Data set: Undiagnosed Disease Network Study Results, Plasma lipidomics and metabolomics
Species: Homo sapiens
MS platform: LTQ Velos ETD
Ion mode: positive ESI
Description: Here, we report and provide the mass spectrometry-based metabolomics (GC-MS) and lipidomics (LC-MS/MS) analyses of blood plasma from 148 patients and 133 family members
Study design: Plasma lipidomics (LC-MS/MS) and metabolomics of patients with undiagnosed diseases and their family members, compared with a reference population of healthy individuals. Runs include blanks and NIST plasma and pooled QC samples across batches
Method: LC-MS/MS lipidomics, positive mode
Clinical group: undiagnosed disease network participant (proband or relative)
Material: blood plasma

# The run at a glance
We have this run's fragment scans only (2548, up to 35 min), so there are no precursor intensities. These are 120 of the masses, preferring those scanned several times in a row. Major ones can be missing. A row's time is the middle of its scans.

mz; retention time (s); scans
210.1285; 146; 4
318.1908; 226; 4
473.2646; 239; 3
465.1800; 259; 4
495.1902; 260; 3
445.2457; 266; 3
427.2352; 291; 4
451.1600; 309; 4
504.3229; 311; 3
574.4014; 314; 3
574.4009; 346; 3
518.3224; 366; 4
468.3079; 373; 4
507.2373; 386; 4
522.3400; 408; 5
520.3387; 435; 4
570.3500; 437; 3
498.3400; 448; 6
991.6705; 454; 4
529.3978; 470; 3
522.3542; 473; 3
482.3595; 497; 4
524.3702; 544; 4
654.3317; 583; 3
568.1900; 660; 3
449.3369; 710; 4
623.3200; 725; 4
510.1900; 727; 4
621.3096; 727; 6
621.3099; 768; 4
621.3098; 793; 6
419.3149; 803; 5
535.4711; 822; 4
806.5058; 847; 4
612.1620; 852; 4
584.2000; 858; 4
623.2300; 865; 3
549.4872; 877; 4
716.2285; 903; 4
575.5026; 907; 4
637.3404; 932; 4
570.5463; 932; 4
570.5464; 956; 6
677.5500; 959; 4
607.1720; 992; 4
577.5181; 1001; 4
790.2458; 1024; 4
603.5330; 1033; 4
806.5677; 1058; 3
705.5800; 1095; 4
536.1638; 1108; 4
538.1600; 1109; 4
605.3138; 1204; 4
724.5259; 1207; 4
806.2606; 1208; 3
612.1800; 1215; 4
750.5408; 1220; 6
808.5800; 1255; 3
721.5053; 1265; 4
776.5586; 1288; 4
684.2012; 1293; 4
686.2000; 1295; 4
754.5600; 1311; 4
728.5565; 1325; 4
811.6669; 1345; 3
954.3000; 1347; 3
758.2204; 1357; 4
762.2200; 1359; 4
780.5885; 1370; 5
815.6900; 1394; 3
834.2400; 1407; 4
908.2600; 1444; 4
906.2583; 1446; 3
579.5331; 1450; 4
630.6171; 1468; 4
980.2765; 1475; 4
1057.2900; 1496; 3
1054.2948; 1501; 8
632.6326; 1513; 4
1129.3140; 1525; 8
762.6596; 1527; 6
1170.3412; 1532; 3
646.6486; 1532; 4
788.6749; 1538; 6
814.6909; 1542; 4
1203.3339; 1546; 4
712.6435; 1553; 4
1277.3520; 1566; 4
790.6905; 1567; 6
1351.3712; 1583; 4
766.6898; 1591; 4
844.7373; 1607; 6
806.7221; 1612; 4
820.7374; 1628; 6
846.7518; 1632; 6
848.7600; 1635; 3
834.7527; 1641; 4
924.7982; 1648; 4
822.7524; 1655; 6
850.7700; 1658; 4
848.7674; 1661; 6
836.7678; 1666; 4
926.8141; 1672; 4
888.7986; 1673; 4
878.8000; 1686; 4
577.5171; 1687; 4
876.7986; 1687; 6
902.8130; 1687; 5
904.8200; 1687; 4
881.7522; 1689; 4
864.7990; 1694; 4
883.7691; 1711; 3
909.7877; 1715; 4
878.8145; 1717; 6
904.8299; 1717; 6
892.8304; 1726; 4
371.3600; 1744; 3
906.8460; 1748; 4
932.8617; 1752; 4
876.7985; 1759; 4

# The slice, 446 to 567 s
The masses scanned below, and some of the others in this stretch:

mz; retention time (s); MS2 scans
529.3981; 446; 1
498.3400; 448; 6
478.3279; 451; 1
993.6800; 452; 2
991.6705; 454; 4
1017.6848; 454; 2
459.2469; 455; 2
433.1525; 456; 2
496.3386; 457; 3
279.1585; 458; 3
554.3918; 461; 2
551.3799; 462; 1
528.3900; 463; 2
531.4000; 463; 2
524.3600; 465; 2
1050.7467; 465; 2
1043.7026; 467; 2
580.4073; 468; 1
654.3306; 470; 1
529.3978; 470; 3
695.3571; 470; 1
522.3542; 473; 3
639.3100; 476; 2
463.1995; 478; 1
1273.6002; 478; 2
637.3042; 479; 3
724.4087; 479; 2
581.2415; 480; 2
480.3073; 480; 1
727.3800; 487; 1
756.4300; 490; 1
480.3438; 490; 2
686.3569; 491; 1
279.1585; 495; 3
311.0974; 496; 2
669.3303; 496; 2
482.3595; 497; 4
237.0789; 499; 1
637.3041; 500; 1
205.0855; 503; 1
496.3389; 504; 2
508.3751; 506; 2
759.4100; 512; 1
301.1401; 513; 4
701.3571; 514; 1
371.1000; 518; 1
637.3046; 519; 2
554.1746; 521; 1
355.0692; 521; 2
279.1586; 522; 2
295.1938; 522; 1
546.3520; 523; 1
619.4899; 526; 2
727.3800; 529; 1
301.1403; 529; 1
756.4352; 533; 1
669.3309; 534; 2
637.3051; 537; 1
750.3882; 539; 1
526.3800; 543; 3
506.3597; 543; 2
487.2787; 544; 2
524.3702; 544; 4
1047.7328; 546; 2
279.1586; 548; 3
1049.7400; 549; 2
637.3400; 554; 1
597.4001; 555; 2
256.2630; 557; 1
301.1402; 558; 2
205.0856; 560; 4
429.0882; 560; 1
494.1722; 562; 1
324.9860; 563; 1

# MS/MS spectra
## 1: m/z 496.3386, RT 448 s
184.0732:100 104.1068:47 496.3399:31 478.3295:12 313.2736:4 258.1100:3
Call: [M+H]+ of LPC 16:0, C24H50NO7P (rule-based lipid annotation).
Assigned peaks:
104.1068 C5H14NO+
184.0732 C5H15NO4P+
313.2736 C19H37O3+ (loss of C5H14NO4P)
478.3295 C24H49NO6P+ (loss of H2O)
496.3399 C24H51NO7P+ precursor

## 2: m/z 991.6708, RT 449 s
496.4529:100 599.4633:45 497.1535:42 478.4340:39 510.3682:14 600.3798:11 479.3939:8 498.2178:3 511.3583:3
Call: Elutes with scan 1, and the two masses fit one molecule, C24H50NO7P, as [M+H]+ there and [2M+H]+ here. That would make the ion C48H101N2O14P2+.
Assigned peaks:
600.3798 C28H60NO8P2+

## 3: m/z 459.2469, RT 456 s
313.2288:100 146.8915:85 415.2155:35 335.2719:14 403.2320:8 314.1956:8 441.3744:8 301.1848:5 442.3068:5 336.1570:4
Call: Best ion formula, uncertain: C21H41NaO7P+. A better scan would help confirm this.

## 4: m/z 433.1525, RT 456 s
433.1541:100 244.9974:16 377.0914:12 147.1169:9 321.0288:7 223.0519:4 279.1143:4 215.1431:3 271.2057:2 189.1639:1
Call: Ranked ion formulas (unconfirmed): C24H27NaO4P+, score 0.19. Neutral losses: C4H8 to 377.0914. Small ions: 147.1169 C11H15+.

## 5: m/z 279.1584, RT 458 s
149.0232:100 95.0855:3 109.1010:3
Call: [M+H]+ of C16H22O4; a weak lead is Dibutyl phthalate, CCCCOC(=O)c1ccccc1C(=O)OCCCC or something close to it. (p = 0.52). Likely class: Benzene and substituted derivatives.
Assigned peaks:
149.0232 C8H5O3+ (loss of C8H18O)

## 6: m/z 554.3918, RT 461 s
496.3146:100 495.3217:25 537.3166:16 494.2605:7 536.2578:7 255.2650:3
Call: Best ion formula, uncertain: C26H57N3O7P+. A better scan would help confirm this. (p = 0.71).
Assigned peaks:
496.3146 C22H47N3O7P+ (loss of C4H10)

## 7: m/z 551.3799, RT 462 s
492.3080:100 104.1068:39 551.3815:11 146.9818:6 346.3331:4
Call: Neutral losses: C3H9N to 492.3080. Small ions: 104.1068 C5H14NO+. Possible markers: 104.1068 (choline).

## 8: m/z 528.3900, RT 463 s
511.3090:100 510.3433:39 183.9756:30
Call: Best ion formula, uncertain: C29H54NO7+. A better scan would help confirm this. Much of the strong signal is not assigned to this ion.

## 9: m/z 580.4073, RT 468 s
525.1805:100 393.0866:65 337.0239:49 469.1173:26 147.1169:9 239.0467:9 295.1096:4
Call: Best ion formula, uncertain: C28H59N3O7P+. A better scan would help confirm this. Much of the strong signal is not assigned to this ion.

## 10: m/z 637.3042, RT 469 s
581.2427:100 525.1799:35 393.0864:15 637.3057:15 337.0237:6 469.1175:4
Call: Best ion formula, uncertain: C33H51O8P2+. This ion alone may not settle the call. (p = 0.71).
Assigned peaks:
337.0237 C11H15O8P2+
393.0864 C15H23O8P2+
525.1799 C25H35O8P2+ (loss of C8H16)
581.2427 C29H43O8P2+ (loss of C4H8)
637.3057 C33H51O8P2+ precursor

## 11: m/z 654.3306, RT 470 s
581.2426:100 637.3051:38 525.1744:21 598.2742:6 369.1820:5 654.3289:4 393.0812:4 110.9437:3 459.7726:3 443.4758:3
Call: Likely formula C33H50O8P2 ([M+NH4]+, ion C33H54NO8P2+). A better scan would help confirm this. (p = 0.75).
Possible structures for C33H50O8P2 [M+NH4]+ (probability):
28% CC(C)(C)c1ccc(OP2(=O)OCC3(CO2)COP(=O)(Oc2ccc(C(C)(C)C)cc2C(C)(C)C)OC3)c(C(C)(C)C)c1
72% something else
Assigned peaks:
369.1820 C19H30O5P+
581.2426 C29H43O8P2+ (loss of C4H11N)
637.3051 C33H51O8P2+ (loss of NH3)
654.3289 C33H54NO8P2+ precursor

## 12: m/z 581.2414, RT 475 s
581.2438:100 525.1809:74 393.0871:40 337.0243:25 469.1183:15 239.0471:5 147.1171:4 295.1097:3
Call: Neutral losses: C4H8 to 525.1809. Small ions: 147.1171 C11H15+.

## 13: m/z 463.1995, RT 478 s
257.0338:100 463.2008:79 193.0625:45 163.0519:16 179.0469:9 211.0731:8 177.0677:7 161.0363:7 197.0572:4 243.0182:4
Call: Ranked ion formulas (unconfirmed): C21H37O7P2+, score 0.37.

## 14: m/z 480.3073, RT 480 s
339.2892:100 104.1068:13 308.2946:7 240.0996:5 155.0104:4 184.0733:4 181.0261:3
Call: Level 3: LPE 18:1 | C23H46NO7P | [M+H]+.
Assigned peaks:
155.0104 C3H8O5P+
240.0996 C8H19NO5P+
308.2946 C20H38NO+ (loss of C3H9O6P)
339.2892 C21H39O3+ (loss of C2H8NO4P)

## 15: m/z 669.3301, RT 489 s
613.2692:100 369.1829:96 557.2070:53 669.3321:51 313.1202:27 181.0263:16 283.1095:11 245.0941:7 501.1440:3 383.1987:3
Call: Ranked ion formulas (unconfirmed): C34H55O9P2+, score 0.20. Neutral losses: C4H8 to 613.2692.

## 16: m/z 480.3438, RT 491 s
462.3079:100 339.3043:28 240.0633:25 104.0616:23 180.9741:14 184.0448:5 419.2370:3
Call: Ion formula C24H51NO6P+; adduct and structure open. A better scan would help confirm this.

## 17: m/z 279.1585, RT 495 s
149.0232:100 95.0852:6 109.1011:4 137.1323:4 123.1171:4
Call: [M+H]+ of C16H22O4; a weak lead is Dibutyl phthalate, CCCCOC(=O)c1ccccc1C(=O)OCCCC or something close to it. (p = 0.51). Likely class: Benzene and substituted derivatives.
Assigned peaks:
95.0852 C7H11+ (loss of C9H12O4)
109.1011 C8H13+ (loss of C8H10O4)
149.0232 C8H5O3+ (loss of C8H18O)

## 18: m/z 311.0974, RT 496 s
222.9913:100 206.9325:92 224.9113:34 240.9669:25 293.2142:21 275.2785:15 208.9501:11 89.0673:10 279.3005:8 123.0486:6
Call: Likely siloxane background ion. A better scan would help confirm this. (p = 0.93)

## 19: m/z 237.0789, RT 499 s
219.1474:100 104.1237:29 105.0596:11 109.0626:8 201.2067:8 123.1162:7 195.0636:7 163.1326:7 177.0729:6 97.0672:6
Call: No confident match or formula.

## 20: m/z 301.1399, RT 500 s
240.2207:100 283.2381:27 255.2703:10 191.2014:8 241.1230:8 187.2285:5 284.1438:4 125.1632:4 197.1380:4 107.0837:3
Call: Ion formula C16H22NaO4+; adduct and structure open. This ion alone may not settle the call.

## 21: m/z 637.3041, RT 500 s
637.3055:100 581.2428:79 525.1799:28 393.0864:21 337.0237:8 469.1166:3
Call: Tentatively CC(C)(C)c1ccc(OP2(=O)OCC3(CO2)COP(=O)(Oc2ccc(C(C)(C)C)cc2C(C)(C)C)OC3)c(C(C)(C)C)c1 (C33H50O8P2, [M+H]+). A better scan would help confirm this. (p = 0.59).
Possible structures for C33H50O8P2 [M+H]+ (probability):
59% CC(C)(C)c1ccc(OP2(=O)OCC3(CO2)COP(=O)(Oc2ccc(C(C)(C)C)cc2C(C)(C)C)OC3)c(C(C)(C)C)c1
41% something else
Assigned peaks:
337.0237 C11H15O8P2+
393.0864 C15H23O8P2+
525.1799 C25H35O8P2+ (loss of C8H16)
581.2428 C29H43O8P2+ (loss of C4H8)
637.3055 C33H51O8P2+ precursor

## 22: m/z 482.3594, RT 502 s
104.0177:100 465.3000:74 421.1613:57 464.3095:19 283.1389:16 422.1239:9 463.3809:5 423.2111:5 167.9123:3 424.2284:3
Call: Ion formula C24H53NO6P+; adduct and structure open. A better scan would help confirm this. Much of the strong signal is not assigned to this ion.

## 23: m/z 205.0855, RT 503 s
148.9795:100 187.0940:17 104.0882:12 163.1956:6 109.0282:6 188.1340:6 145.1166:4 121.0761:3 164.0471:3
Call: Best ion formula, uncertain: C12H13O3+. A better scan would help confirm this. Much of the strong signal is not assigned to this ion.

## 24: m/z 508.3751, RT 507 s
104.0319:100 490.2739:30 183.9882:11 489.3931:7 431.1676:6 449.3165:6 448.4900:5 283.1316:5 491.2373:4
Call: Best ion formula, uncertain: C26H55NO6P+. A better scan would help confirm this. Much of the strong signal is not assigned to this ion.

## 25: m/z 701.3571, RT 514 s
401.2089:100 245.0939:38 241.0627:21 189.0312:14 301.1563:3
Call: Best ion formula, uncertain: C35H59O10P2+. (p = 0.75).
Assigned peaks:
189.0312 C7H10O4P+
241.0627 C11H14O4P+
245.0939 C11H18O4P+
401.2089 C20H34O6P+

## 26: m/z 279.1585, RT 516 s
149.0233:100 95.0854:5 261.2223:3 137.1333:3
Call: Dibutyl phthalate, C16H22O4, [M+H]+, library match (level 2). SMILES C(C)CCOC(=O)c1ccccc1C(=O)OCCCC No standard was run, so an isomer is possible. (Benzene and substituted derivatives).
Assigned peaks:
95.0854 C7H11+ (loss of C9H12O4)
137.1333 C10H17+ (loss of C6H6O4)
149.0233 C8H5O3+ (loss of C8H18O)

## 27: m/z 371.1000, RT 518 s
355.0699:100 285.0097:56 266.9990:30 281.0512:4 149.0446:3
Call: Likely siloxane background ion. A better scan would help confirm this. (p = 0.93)

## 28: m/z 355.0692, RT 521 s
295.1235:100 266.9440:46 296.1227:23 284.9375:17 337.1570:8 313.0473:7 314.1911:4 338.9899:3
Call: Likely inorganic or metal-containing ion. A better scan would help confirm this. (p = 0.78)

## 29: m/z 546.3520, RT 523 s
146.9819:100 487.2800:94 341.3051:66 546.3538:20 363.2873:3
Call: Probably LPC 18:0, C26H54NO7P, as [M+Na]+. (p = 0.74).
Assigned peaks:
146.9819 C2H5NaO4P+
341.3051 C21H41O3+
487.2800 C23H45NaO7P+ (loss of C3H9N)
546.3538 C26H54NNaO7P+ precursor

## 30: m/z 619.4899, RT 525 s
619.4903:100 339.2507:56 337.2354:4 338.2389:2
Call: Best ion formula, uncertain: C36H68NaO6+. (p = 0.84).
Assigned peaks:
337.2354 C18H34NaO4+
339.2507 C18H36NaO4+
619.4903 C36H68NaO6+ precursor

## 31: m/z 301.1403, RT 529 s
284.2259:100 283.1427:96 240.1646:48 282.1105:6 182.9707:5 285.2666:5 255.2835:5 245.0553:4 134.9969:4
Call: Best ion formula, uncertain: C16H22NaO4+. A better scan would help confirm this. Much of the strong signal is not assigned to this ion.

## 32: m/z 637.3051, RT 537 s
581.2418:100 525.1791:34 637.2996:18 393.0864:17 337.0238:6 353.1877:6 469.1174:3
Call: Ranked ion formulas (unconfirmed): C33H51O8P2+, score 0.11.

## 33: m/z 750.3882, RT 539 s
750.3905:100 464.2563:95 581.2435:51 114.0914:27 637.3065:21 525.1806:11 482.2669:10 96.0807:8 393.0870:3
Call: Ranked ion formulas (unconfirmed): C48H52N3O5+, score 0.17. Small ions: 114.0914 C6H12NO+, 96.0807 C6H10N+.

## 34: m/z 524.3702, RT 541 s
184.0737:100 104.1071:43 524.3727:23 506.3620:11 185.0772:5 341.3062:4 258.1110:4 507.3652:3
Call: LPC 18:0, C26H54NO7P, [M+H]+; lysophosphatidylcholine by its class-specific fragments. Branching and the place of the chain on the backbone are not determined.
Assigned peaks:
104.1071 C5H14NO+
184.0737 C5H15NO4P+
506.3620 C26H53NO6P+ (loss of H2O)
524.3727 C26H55NO7P+ precursor

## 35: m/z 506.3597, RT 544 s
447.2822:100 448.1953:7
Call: Best ion formula, uncertain: C26H53NO6P+. This ion alone may not settle the call.

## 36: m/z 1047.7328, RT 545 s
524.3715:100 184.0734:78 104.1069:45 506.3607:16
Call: Comes out with scan 34, and together they fit one molecule, C26H54NO7P, as [M+H]+ there and [2M+H]+ here. The ion is then C52H109N2O14P2+.
Assigned peaks:
104.1069 C5H14NO+
184.0734 C5H15NO4P+

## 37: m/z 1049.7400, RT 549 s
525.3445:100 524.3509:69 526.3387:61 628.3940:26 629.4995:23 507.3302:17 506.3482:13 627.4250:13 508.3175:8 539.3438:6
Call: Best ion formula, uncertain: C52H109N2O14P2+. The selected precursor is its M+2 isotope peak.

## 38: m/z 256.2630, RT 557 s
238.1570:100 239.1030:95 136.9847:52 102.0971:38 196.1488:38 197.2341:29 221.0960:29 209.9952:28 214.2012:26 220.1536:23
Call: Best ion formula, uncertain: C16H34NO+. Much of the strong signal is not assigned to this ion.

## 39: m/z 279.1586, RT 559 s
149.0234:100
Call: [M+H]+ of C16H22O4; a weak lead is Dibutyl phthalate, CCCCOC(=O)c1ccccc1C(=O)OCCCC or something close to it. (p = 0.52). Likely class: Benzene and substituted derivatives.
Assigned peaks:
149.0234 C8H5O3+ (loss of C8H18O)

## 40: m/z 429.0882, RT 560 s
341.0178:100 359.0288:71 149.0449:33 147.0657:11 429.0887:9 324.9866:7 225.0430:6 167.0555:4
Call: Likely siloxane background ion. (p = 0.95)

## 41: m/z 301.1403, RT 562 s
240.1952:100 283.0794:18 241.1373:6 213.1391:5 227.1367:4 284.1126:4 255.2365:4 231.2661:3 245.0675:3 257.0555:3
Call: Best ion formula, uncertain: C16H22NaO4+. A better scan would help confirm this. Much of the strong signal is not assigned to this ion.

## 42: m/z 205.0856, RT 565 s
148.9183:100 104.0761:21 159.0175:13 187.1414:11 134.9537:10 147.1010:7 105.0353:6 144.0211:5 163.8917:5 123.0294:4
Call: Best ion formula, uncertain: C12H13O3+. A better scan would help confirm this. Much of the strong signal is not assigned to this ion.

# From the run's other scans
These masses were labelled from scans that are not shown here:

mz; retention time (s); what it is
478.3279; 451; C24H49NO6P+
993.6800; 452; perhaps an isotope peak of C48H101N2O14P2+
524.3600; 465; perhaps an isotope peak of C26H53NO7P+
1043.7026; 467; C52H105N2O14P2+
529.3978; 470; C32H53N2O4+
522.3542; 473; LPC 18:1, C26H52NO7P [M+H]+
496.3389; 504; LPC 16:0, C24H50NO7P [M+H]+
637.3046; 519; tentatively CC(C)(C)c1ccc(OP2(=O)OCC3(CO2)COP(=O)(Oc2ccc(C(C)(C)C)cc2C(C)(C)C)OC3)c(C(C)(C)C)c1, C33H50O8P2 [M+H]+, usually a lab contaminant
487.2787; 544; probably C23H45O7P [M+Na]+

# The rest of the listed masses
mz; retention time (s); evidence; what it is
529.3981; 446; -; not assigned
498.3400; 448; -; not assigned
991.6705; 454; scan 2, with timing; probably [2M+H]+ of the molecule that gives 496.3386 (LPC 16:0)
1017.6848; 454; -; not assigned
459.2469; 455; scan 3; tentatively C21H41NaO7P+
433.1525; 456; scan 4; not assigned
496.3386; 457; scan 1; LPC 16:0, C24H50NO7P [M+H]+
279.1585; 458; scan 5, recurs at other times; tentatively Dibutyl phthalate or an isomer, C16H22O4 [M+H]+, usually a lab contaminant (perhaps background, or a peak's tail)
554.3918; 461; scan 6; tentatively C26H57N3O7P+
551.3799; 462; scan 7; not assigned
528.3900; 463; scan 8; tentatively C29H54NO7+ (the spectrum may be mixed)
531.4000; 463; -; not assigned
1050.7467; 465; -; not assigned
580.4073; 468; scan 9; tentatively C28H59N3O7P+ (the spectrum may be mixed)
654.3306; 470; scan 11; probably C33H50O8P2 [M+NH4]+
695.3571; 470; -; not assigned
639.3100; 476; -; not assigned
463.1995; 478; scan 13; not assigned
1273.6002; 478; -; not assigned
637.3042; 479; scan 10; tentatively C33H51O8P2+
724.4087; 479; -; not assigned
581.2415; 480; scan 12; not assigned
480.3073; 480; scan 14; LPE 18:1, C23H46NO7P [M+H]+
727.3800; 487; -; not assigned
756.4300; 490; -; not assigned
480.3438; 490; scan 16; probably C24H51NO6P+
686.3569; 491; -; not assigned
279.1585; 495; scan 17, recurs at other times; tentatively Dibutyl phthalate or an isomer, C16H22O4 [M+H]+, usually a lab contaminant (perhaps background, or a peak's tail)
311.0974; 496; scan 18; probably a siloxane background ion
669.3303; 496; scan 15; not assigned
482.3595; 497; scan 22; probably C24H53NO6P+ (the spectrum may be mixed)
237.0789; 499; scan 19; not assigned
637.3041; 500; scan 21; tentatively CC(C)(C)c1ccc(OP2(=O)OCC3(CO2)COP(=O)(Oc2ccc(C(C)(C)C)cc2C(C)(C)C)OC3)c(C(C)(C)C)c1, C33H50O8P2 [M+H]+, usually a lab contaminant
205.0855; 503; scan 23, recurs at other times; tentatively C12H13O3+ (the spectrum may be mixed) (perhaps background, or a peak's tail)
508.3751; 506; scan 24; tentatively C26H55NO6P+ (the spectrum may be mixed)
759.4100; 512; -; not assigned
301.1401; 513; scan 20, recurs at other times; probably C16H22NaO4+ (perhaps background, or a peak's tail)
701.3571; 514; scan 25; tentatively C35H59O10P2+
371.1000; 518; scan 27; probably a siloxane background ion
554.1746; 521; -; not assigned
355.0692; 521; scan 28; probably an inorganic or metal-containing ion
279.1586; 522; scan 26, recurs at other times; putatively Dibutyl phthalate or an isomer, C16H22O4 [M+H]+, usually a lab contaminant (perhaps background, or a peak's tail)
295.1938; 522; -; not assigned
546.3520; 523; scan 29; likely LPC 18:0, C26H54NO7P [M+Na]+
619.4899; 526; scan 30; tentatively C36H68NaO6+
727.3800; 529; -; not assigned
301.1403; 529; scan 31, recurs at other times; tentatively C16H22NaO4+ (the spectrum may be mixed) (perhaps background, or a peak's tail)
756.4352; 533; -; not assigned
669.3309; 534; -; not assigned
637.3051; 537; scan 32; not assigned
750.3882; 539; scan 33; not assigned
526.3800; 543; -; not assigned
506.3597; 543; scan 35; tentatively C26H53NO6P+
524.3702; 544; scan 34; LPC 18:0, C26H54NO7P [M+H]+
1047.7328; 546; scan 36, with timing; probably [2M+H]+ of the molecule that gives 524.3702 (LPC 18:0)
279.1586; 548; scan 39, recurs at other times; tentatively Dibutyl phthalate or an isomer, C16H22O4 [M+H]+, usually a lab contaminant (perhaps background, or a peak's tail)
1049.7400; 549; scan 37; perhaps an isotope peak of C52H109N2O14P2+
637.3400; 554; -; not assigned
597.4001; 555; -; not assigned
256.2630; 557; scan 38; tentatively C16H34NO+ (the spectrum may be mixed)
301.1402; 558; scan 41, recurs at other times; tentatively C16H22NaO4+ (the spectrum may be mixed) (perhaps background, or a peak's tail)
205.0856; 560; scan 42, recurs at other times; tentatively C12H13O3+ (the spectrum may be mixed) (perhaps background, or a peak's tail)
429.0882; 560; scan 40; probably a siloxane background ion
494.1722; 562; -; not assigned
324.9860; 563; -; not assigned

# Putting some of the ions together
- At 457 s, 2 masses probably come from one molecule, LPC 16:0 (C24H50NO7P): 496.3386 [M+H]+ and 991.6705 [2M+H]+.
- At 544 s, 2 masses probably come from one molecule, LPC 18:0 (C26H54NO7P): 524.3702 [M+H]+ and 1047.7328 [2M+H]+.